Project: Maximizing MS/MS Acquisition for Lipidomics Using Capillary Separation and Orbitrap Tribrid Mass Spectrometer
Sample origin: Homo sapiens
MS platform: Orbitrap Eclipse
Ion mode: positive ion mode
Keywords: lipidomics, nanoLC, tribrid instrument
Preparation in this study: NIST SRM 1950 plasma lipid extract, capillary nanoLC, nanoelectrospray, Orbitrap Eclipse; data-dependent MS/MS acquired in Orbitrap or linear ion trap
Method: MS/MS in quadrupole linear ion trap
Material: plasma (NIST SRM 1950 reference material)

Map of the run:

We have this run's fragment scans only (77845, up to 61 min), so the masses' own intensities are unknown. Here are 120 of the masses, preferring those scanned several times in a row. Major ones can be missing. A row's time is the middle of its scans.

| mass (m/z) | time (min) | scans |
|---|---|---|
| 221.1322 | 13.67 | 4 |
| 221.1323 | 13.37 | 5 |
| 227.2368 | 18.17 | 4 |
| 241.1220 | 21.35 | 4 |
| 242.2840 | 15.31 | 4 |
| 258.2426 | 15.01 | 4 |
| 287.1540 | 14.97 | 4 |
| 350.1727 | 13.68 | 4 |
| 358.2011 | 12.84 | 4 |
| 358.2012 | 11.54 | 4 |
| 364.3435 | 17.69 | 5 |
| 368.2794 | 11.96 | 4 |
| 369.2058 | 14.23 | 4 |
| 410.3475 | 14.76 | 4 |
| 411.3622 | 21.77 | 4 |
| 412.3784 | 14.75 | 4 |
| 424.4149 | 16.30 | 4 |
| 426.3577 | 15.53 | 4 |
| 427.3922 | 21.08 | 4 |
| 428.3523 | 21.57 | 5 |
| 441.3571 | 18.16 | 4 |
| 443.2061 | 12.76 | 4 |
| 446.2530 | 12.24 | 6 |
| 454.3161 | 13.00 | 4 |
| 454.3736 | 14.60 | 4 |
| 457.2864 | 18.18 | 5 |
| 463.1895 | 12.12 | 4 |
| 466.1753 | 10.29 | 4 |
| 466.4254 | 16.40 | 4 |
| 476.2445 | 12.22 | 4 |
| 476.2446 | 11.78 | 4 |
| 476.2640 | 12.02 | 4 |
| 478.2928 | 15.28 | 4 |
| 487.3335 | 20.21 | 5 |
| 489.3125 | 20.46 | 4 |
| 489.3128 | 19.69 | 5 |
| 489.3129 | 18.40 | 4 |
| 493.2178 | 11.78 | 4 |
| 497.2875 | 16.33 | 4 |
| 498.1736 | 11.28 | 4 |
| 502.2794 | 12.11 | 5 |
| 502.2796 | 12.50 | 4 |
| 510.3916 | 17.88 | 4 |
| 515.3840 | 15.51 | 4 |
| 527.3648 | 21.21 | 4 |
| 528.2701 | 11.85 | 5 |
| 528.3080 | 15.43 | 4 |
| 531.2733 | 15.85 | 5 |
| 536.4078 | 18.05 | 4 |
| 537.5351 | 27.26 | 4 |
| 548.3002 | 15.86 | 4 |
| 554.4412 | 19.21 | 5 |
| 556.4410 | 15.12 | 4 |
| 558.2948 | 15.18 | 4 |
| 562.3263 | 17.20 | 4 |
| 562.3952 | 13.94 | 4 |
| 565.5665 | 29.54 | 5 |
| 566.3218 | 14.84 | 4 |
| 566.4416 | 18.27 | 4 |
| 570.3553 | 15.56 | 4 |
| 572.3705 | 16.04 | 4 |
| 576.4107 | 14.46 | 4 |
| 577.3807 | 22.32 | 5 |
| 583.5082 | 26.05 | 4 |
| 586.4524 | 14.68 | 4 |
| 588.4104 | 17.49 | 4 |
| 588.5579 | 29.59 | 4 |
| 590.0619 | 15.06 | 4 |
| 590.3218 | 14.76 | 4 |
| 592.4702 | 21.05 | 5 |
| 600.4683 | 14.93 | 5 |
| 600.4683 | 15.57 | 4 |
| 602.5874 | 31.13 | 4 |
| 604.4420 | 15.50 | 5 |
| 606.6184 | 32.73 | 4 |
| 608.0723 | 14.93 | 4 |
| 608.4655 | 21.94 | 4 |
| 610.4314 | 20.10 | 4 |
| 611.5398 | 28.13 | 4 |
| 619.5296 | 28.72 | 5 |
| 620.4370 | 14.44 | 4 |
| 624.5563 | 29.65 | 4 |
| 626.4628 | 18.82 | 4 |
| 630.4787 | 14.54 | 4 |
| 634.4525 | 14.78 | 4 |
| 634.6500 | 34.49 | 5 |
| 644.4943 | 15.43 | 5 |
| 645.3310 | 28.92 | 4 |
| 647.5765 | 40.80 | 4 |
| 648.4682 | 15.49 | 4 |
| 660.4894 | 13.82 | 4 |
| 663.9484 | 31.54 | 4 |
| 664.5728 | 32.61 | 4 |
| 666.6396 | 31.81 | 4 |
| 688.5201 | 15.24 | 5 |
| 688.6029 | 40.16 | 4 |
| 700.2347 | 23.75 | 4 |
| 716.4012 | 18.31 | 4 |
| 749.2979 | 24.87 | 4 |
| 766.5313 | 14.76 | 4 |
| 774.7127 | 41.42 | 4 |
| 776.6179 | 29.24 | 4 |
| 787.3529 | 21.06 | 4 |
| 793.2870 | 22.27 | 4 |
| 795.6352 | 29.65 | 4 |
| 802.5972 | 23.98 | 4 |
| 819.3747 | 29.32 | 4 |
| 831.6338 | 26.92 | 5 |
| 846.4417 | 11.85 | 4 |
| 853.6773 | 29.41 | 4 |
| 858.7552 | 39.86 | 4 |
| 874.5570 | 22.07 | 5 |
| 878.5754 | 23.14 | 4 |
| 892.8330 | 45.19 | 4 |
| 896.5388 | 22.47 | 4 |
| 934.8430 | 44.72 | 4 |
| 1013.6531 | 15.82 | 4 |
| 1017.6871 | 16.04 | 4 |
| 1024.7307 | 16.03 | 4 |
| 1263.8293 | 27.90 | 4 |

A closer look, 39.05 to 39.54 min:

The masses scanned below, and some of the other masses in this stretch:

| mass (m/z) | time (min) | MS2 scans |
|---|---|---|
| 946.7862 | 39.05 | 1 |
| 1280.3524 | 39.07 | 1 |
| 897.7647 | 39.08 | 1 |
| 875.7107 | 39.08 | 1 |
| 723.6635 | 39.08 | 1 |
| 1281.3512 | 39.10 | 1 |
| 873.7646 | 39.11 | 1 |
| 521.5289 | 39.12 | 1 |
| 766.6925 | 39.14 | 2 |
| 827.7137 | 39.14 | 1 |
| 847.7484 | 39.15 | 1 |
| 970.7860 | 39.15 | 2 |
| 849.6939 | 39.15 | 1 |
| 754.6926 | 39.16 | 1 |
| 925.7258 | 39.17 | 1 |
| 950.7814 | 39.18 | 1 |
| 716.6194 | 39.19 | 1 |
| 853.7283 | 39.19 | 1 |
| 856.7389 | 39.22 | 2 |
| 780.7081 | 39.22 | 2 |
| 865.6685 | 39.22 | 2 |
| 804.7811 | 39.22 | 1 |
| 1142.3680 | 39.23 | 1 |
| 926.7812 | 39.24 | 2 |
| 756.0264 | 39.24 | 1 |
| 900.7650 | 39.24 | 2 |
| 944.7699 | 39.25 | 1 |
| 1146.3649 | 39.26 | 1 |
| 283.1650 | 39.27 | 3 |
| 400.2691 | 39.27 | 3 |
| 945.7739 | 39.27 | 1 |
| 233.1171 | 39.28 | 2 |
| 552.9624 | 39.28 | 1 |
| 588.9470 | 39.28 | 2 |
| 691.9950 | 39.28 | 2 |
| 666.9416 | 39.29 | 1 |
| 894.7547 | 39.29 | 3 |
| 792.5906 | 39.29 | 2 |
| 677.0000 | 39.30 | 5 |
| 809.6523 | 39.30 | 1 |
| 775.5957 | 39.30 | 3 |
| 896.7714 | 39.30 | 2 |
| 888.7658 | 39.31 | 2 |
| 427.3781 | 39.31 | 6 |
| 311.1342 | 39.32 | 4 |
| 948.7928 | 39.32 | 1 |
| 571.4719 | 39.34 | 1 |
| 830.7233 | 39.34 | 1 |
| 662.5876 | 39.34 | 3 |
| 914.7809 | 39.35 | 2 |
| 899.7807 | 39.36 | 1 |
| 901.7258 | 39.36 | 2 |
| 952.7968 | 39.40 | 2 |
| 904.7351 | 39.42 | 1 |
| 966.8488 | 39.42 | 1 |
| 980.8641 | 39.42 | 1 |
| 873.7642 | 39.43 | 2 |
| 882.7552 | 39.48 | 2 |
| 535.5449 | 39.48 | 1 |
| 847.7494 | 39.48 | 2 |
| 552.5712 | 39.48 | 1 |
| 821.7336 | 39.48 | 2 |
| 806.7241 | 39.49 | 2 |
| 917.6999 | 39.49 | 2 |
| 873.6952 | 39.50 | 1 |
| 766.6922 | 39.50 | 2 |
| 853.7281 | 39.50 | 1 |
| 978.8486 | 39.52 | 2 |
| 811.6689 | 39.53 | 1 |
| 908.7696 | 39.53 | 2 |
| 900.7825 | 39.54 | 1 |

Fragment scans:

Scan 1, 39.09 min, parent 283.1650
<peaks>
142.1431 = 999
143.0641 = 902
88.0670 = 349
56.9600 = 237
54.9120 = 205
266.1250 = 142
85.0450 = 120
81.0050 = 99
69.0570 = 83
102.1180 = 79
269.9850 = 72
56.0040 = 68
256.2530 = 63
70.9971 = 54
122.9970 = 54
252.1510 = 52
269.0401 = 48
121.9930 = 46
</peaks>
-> Tentative composition C14H23N2O4+. A better scan would help confirm this. Much of the strong signal is not assigned to this ion.

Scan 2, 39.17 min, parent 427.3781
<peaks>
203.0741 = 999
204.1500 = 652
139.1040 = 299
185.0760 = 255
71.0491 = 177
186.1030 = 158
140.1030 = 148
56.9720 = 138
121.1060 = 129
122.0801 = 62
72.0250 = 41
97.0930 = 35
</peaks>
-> Ion formula C26H51O4+; adduct and structure open. A better scan would help confirm this. Much of the strong signal is not assigned to this ion.

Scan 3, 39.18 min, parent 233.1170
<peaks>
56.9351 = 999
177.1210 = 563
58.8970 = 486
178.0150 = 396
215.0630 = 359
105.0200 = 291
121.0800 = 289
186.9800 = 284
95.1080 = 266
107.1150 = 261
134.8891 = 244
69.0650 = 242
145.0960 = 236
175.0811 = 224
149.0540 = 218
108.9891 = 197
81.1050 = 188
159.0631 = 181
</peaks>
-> Tentative composition C14H17O3+. Another ion of the same compound would help confirm this. Much of the strong signal is not assigned to this ion.

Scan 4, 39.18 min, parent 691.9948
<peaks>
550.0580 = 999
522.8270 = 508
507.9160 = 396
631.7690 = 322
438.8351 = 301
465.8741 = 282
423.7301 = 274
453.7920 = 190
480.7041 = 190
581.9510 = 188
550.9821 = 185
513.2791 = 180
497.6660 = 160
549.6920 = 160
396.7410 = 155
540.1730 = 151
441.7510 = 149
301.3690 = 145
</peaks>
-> Likely inorganic or metal-containing ion. (p = 0.65)

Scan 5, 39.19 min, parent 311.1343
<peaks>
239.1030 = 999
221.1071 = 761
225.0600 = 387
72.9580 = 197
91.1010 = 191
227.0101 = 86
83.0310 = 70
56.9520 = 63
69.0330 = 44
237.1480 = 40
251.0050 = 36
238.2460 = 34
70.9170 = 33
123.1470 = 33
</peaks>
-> Likely siloxane background ion. A better scan would help confirm this. (p = 0.93)

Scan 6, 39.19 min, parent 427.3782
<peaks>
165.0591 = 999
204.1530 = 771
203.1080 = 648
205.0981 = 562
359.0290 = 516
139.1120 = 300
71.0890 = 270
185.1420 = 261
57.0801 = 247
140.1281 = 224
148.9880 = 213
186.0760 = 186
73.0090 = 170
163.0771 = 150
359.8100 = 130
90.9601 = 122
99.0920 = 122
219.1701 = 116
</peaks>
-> Ion formula C26H51O4+; adduct and structure open. A better scan would help confirm this. Much of the strong signal is not assigned to this ion.

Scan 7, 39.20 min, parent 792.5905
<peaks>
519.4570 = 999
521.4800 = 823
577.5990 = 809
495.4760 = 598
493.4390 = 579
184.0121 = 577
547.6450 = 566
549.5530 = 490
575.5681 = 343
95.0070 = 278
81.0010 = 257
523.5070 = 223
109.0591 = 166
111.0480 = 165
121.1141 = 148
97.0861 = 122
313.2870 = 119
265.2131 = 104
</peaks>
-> Tentative composition C46H83NO7P+.

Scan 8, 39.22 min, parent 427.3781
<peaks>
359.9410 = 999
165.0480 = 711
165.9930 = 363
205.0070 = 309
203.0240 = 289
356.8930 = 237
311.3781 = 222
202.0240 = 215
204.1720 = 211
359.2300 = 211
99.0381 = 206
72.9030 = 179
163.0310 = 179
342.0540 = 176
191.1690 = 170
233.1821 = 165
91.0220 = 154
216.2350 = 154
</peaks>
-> Ion formula C26H51O4+; adduct and structure open. A better scan would help confirm this. Much of the strong signal is not assigned to this ion.

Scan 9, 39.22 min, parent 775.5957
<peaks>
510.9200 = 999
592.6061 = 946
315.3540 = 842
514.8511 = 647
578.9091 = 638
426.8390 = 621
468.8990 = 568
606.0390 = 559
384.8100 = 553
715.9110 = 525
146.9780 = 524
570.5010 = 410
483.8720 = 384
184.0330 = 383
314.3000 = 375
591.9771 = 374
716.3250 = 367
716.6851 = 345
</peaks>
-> Tentative composition C42H84N2O8P+. Much of the strong signal is not assigned to this ion.

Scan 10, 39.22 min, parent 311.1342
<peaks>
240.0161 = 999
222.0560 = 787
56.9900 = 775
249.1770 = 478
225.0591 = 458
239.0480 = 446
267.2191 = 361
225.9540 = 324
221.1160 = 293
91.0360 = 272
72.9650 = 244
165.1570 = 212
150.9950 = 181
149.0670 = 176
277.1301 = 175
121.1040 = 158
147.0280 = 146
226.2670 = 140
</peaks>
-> Likely siloxane background ion. A better scan would help confirm this. (p = 0.93)

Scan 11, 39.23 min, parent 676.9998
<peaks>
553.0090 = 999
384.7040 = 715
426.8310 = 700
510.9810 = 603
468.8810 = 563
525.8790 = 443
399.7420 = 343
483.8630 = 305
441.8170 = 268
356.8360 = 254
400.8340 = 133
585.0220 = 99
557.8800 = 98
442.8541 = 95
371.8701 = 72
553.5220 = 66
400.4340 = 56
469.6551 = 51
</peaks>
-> Likely inorganic or metal-containing ion. (p = 0.65)

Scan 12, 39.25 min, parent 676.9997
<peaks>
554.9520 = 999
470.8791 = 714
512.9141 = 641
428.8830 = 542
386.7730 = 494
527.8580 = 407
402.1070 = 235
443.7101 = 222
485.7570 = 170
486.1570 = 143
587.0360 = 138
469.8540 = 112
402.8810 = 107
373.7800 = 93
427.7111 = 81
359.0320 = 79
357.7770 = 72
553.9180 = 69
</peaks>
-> Likely inorganic or metal-containing ion. (p = 0.65)

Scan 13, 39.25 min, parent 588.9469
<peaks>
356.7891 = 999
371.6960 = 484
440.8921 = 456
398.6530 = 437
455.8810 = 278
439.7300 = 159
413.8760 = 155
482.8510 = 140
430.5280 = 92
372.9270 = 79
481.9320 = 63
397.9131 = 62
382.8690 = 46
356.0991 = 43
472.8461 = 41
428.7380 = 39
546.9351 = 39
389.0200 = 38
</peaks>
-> Likely inorganic or metal-containing ion. (p = 0.65)

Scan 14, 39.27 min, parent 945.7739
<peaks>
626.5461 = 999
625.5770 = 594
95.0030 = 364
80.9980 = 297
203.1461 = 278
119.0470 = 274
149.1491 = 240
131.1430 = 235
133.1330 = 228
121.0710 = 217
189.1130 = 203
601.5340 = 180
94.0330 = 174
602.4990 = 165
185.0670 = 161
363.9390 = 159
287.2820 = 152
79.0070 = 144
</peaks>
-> Tentative composition C61H102NO6+. The selected precursor is its M+1 isotope peak.

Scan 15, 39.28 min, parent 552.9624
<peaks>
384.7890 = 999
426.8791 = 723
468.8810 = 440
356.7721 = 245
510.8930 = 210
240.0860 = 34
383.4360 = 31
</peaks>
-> Likely inorganic or metal-containing ion. (p = 0.65)

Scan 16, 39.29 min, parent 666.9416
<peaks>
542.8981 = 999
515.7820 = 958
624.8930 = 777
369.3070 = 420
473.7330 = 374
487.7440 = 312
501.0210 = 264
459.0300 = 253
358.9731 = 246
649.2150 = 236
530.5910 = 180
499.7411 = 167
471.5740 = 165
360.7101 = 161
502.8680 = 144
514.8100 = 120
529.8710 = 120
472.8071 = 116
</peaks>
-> Likely inorganic or metal-containing ion. (p = 0.65)

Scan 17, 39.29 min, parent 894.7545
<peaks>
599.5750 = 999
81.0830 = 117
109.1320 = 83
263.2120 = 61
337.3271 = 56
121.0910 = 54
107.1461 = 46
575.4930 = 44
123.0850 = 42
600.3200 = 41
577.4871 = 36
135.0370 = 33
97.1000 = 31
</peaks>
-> Tentative composition C57H100NO6+. (p = 0.88).
Peak formulas, by exact mass: 599.5750: C41H75O2+

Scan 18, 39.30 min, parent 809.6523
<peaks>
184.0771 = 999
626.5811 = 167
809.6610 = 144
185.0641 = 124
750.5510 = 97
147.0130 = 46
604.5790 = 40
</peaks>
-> Tentative composition C47H90N2O6P+.

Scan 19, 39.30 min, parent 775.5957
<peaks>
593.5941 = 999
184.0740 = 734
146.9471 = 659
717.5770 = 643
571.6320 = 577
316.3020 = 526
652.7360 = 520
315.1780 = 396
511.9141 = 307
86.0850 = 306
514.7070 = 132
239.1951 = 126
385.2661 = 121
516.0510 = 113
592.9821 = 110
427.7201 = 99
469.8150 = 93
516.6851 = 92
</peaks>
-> [M+NH4]+ of PC 34:2, C42H80NO8P.

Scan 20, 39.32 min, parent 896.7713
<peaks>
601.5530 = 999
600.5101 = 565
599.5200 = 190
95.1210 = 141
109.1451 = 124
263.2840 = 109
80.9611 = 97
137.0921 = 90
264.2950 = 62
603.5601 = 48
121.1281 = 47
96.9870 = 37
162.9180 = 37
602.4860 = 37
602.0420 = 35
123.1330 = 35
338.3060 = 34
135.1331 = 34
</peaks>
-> Tentative composition C57H102NO6+.
Peak formulas, by exact mass: 601.5530: C40H73O3+ | 600.5101: C39H68O4+•

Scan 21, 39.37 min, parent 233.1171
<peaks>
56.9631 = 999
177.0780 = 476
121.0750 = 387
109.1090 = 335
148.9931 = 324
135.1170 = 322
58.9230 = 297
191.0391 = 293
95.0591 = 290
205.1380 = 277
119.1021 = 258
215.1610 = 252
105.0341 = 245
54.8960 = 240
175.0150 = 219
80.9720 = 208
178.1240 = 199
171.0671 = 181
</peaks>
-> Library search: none. No formula scored well.

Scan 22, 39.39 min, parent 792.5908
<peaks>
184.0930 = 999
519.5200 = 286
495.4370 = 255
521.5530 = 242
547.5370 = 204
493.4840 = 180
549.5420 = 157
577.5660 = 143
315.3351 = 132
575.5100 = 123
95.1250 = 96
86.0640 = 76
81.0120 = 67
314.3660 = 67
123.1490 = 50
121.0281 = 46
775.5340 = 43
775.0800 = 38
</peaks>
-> Tentative composition C46H83NO7P+.

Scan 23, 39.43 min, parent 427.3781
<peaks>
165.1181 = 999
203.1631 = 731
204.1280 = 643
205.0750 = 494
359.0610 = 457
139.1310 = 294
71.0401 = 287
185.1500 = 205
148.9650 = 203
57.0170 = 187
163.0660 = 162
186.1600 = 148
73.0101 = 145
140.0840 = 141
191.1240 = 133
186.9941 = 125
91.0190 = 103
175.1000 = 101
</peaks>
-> Tentative composition C26H51O4+. Much of the strong signal is not assigned to this ion.

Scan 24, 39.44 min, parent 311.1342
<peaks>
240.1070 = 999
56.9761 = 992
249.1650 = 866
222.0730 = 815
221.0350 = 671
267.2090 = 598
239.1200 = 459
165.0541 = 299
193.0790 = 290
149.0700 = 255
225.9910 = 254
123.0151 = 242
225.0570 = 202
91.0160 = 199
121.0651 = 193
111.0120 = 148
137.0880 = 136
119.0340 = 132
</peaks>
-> Likely siloxane background ion. A better scan would help confirm this. (p = 0.93)

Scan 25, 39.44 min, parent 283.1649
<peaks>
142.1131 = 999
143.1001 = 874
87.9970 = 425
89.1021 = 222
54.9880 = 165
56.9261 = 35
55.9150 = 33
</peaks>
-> Tentative composition C14H23N2O4+. A better scan would help confirm this. Much of the strong signal is not assigned to this ion.

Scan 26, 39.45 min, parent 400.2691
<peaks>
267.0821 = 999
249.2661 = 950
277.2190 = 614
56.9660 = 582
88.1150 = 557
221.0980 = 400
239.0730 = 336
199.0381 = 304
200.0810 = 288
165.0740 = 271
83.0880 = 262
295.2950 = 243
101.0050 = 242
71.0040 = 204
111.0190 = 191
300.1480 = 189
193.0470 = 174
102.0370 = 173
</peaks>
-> Tentative composition C21H38NO6+. A better scan would help confirm this. Much of the strong signal is not assigned to this ion.

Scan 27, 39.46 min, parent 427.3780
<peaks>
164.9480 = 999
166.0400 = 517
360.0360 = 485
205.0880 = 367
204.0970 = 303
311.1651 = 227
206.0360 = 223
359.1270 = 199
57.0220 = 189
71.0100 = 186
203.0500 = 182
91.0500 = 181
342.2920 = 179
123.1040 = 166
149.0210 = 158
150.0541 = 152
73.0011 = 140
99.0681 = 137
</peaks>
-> Tentative composition C26H51O4+. A better scan would help confirm this. Much of the strong signal is not assigned to this ion.

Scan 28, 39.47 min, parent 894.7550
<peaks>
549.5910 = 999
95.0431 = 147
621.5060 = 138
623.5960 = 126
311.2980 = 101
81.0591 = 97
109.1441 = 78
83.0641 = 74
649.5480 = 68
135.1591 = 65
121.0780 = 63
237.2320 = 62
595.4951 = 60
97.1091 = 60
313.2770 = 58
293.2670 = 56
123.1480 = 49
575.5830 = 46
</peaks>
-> Tentative composition C57H100NO6+.

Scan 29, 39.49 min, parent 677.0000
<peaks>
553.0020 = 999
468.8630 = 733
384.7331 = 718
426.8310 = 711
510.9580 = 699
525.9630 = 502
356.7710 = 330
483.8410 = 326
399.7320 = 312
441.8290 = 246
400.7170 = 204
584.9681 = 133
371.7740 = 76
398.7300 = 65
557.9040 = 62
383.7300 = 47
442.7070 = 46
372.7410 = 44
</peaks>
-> Likely inorganic or metal-containing ion. (p = 0.65)

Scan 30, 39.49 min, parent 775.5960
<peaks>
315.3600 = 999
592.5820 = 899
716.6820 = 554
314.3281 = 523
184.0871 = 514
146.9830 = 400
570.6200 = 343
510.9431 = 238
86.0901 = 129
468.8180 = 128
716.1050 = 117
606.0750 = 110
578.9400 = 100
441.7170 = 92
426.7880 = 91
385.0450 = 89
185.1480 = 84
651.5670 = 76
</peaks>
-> Tentative composition C42H84N2O8P+.

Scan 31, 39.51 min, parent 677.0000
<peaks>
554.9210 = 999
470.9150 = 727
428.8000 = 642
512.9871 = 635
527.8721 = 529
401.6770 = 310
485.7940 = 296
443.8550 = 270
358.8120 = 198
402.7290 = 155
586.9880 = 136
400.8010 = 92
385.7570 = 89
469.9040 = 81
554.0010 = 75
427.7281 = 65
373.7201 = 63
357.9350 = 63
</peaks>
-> Likely inorganic or metal-containing ion. (p = 0.65)

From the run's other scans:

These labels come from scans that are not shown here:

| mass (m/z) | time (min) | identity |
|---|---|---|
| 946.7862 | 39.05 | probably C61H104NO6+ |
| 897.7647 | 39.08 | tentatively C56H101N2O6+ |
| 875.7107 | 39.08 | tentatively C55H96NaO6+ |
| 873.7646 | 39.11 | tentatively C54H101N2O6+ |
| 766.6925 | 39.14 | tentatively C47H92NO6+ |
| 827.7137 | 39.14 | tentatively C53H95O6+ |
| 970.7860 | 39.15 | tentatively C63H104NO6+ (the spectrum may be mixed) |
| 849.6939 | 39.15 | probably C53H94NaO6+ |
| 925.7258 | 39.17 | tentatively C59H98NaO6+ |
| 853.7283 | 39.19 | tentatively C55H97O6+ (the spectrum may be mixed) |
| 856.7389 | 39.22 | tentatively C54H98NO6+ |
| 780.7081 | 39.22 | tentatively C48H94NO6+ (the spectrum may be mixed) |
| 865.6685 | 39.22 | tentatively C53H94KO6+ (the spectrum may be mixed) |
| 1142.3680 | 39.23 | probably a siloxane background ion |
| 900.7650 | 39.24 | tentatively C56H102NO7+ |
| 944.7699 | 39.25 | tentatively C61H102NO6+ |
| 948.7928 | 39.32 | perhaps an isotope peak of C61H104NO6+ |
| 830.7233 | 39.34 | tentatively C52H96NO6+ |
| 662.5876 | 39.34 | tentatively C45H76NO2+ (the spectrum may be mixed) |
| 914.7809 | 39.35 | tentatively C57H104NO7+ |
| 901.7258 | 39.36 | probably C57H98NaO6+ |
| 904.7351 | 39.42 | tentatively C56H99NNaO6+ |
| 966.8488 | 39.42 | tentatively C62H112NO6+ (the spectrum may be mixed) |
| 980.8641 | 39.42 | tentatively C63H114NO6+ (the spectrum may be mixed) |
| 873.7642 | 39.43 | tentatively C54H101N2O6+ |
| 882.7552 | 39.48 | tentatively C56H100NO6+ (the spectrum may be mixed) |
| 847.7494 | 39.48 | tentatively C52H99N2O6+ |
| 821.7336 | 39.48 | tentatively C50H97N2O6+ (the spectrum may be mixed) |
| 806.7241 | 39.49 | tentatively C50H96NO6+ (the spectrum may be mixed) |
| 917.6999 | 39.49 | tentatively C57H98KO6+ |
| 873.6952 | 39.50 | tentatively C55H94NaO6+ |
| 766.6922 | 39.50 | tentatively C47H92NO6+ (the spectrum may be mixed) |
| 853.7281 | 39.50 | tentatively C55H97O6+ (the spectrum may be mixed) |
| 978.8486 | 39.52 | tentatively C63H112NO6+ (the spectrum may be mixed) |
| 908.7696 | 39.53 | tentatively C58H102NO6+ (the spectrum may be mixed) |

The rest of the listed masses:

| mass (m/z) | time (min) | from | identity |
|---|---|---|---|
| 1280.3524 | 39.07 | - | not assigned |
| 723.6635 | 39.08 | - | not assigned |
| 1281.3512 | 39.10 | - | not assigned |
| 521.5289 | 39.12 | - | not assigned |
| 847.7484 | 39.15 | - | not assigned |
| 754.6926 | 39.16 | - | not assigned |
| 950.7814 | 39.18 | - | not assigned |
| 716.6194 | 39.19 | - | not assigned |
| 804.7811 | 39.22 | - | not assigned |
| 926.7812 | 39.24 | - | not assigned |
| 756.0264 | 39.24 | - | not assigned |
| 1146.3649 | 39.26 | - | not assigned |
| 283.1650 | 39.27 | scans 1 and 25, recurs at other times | tentatively C14H23N2O4+ (the spectrum may be mixed) (perhaps background, or a peak's tail) |
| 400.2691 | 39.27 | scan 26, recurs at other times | tentatively C21H38NO6+ (the spectrum may be mixed) (perhaps background, or a peak's tail) |
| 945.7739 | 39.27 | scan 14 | perhaps an isotope peak of C61H102NO6+ |
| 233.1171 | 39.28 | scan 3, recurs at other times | tentatively C14H17O3+ (the spectrum may be mixed) (perhaps background, or a peak's tail) |
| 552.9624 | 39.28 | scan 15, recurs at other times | probably an inorganic or metal-containing ion (perhaps background, or a peak's tail) |
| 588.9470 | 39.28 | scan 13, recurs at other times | probably an inorganic or metal-containing ion (perhaps background, or a peak's tail) |
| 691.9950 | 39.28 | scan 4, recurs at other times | probably an inorganic or metal-containing ion (perhaps background, or a peak's tail) |
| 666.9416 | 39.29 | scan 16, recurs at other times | probably an inorganic or metal-containing ion (perhaps background, or a peak's tail) |
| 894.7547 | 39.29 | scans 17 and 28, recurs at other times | tentatively C57H100NO6+ (perhaps background, or a peak's tail) |
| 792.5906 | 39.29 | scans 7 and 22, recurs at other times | tentatively C46H83NO7P+ (perhaps background, or a peak's tail) |
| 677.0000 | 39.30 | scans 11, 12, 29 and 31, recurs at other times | probably an inorganic or metal-containing ion (perhaps background, or a peak's tail) |
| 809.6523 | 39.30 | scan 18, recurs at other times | tentatively C47H90N2O6P+ (perhaps background, or a peak's tail) |
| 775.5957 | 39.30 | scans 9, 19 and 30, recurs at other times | likely PC 34:2, C42H80NO8P [M+NH4]+ (perhaps background, or a peak's tail) |
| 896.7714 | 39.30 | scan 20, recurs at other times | tentatively C57H102NO6+ (perhaps background, or a peak's tail) |
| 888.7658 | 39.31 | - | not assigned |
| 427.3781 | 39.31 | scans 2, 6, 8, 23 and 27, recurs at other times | probably C26H51O4+ (the spectrum may be mixed) (perhaps background, or a peak's tail) |
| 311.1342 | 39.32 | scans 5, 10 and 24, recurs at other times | probably a siloxane background ion (perhaps background, or a peak's tail) |
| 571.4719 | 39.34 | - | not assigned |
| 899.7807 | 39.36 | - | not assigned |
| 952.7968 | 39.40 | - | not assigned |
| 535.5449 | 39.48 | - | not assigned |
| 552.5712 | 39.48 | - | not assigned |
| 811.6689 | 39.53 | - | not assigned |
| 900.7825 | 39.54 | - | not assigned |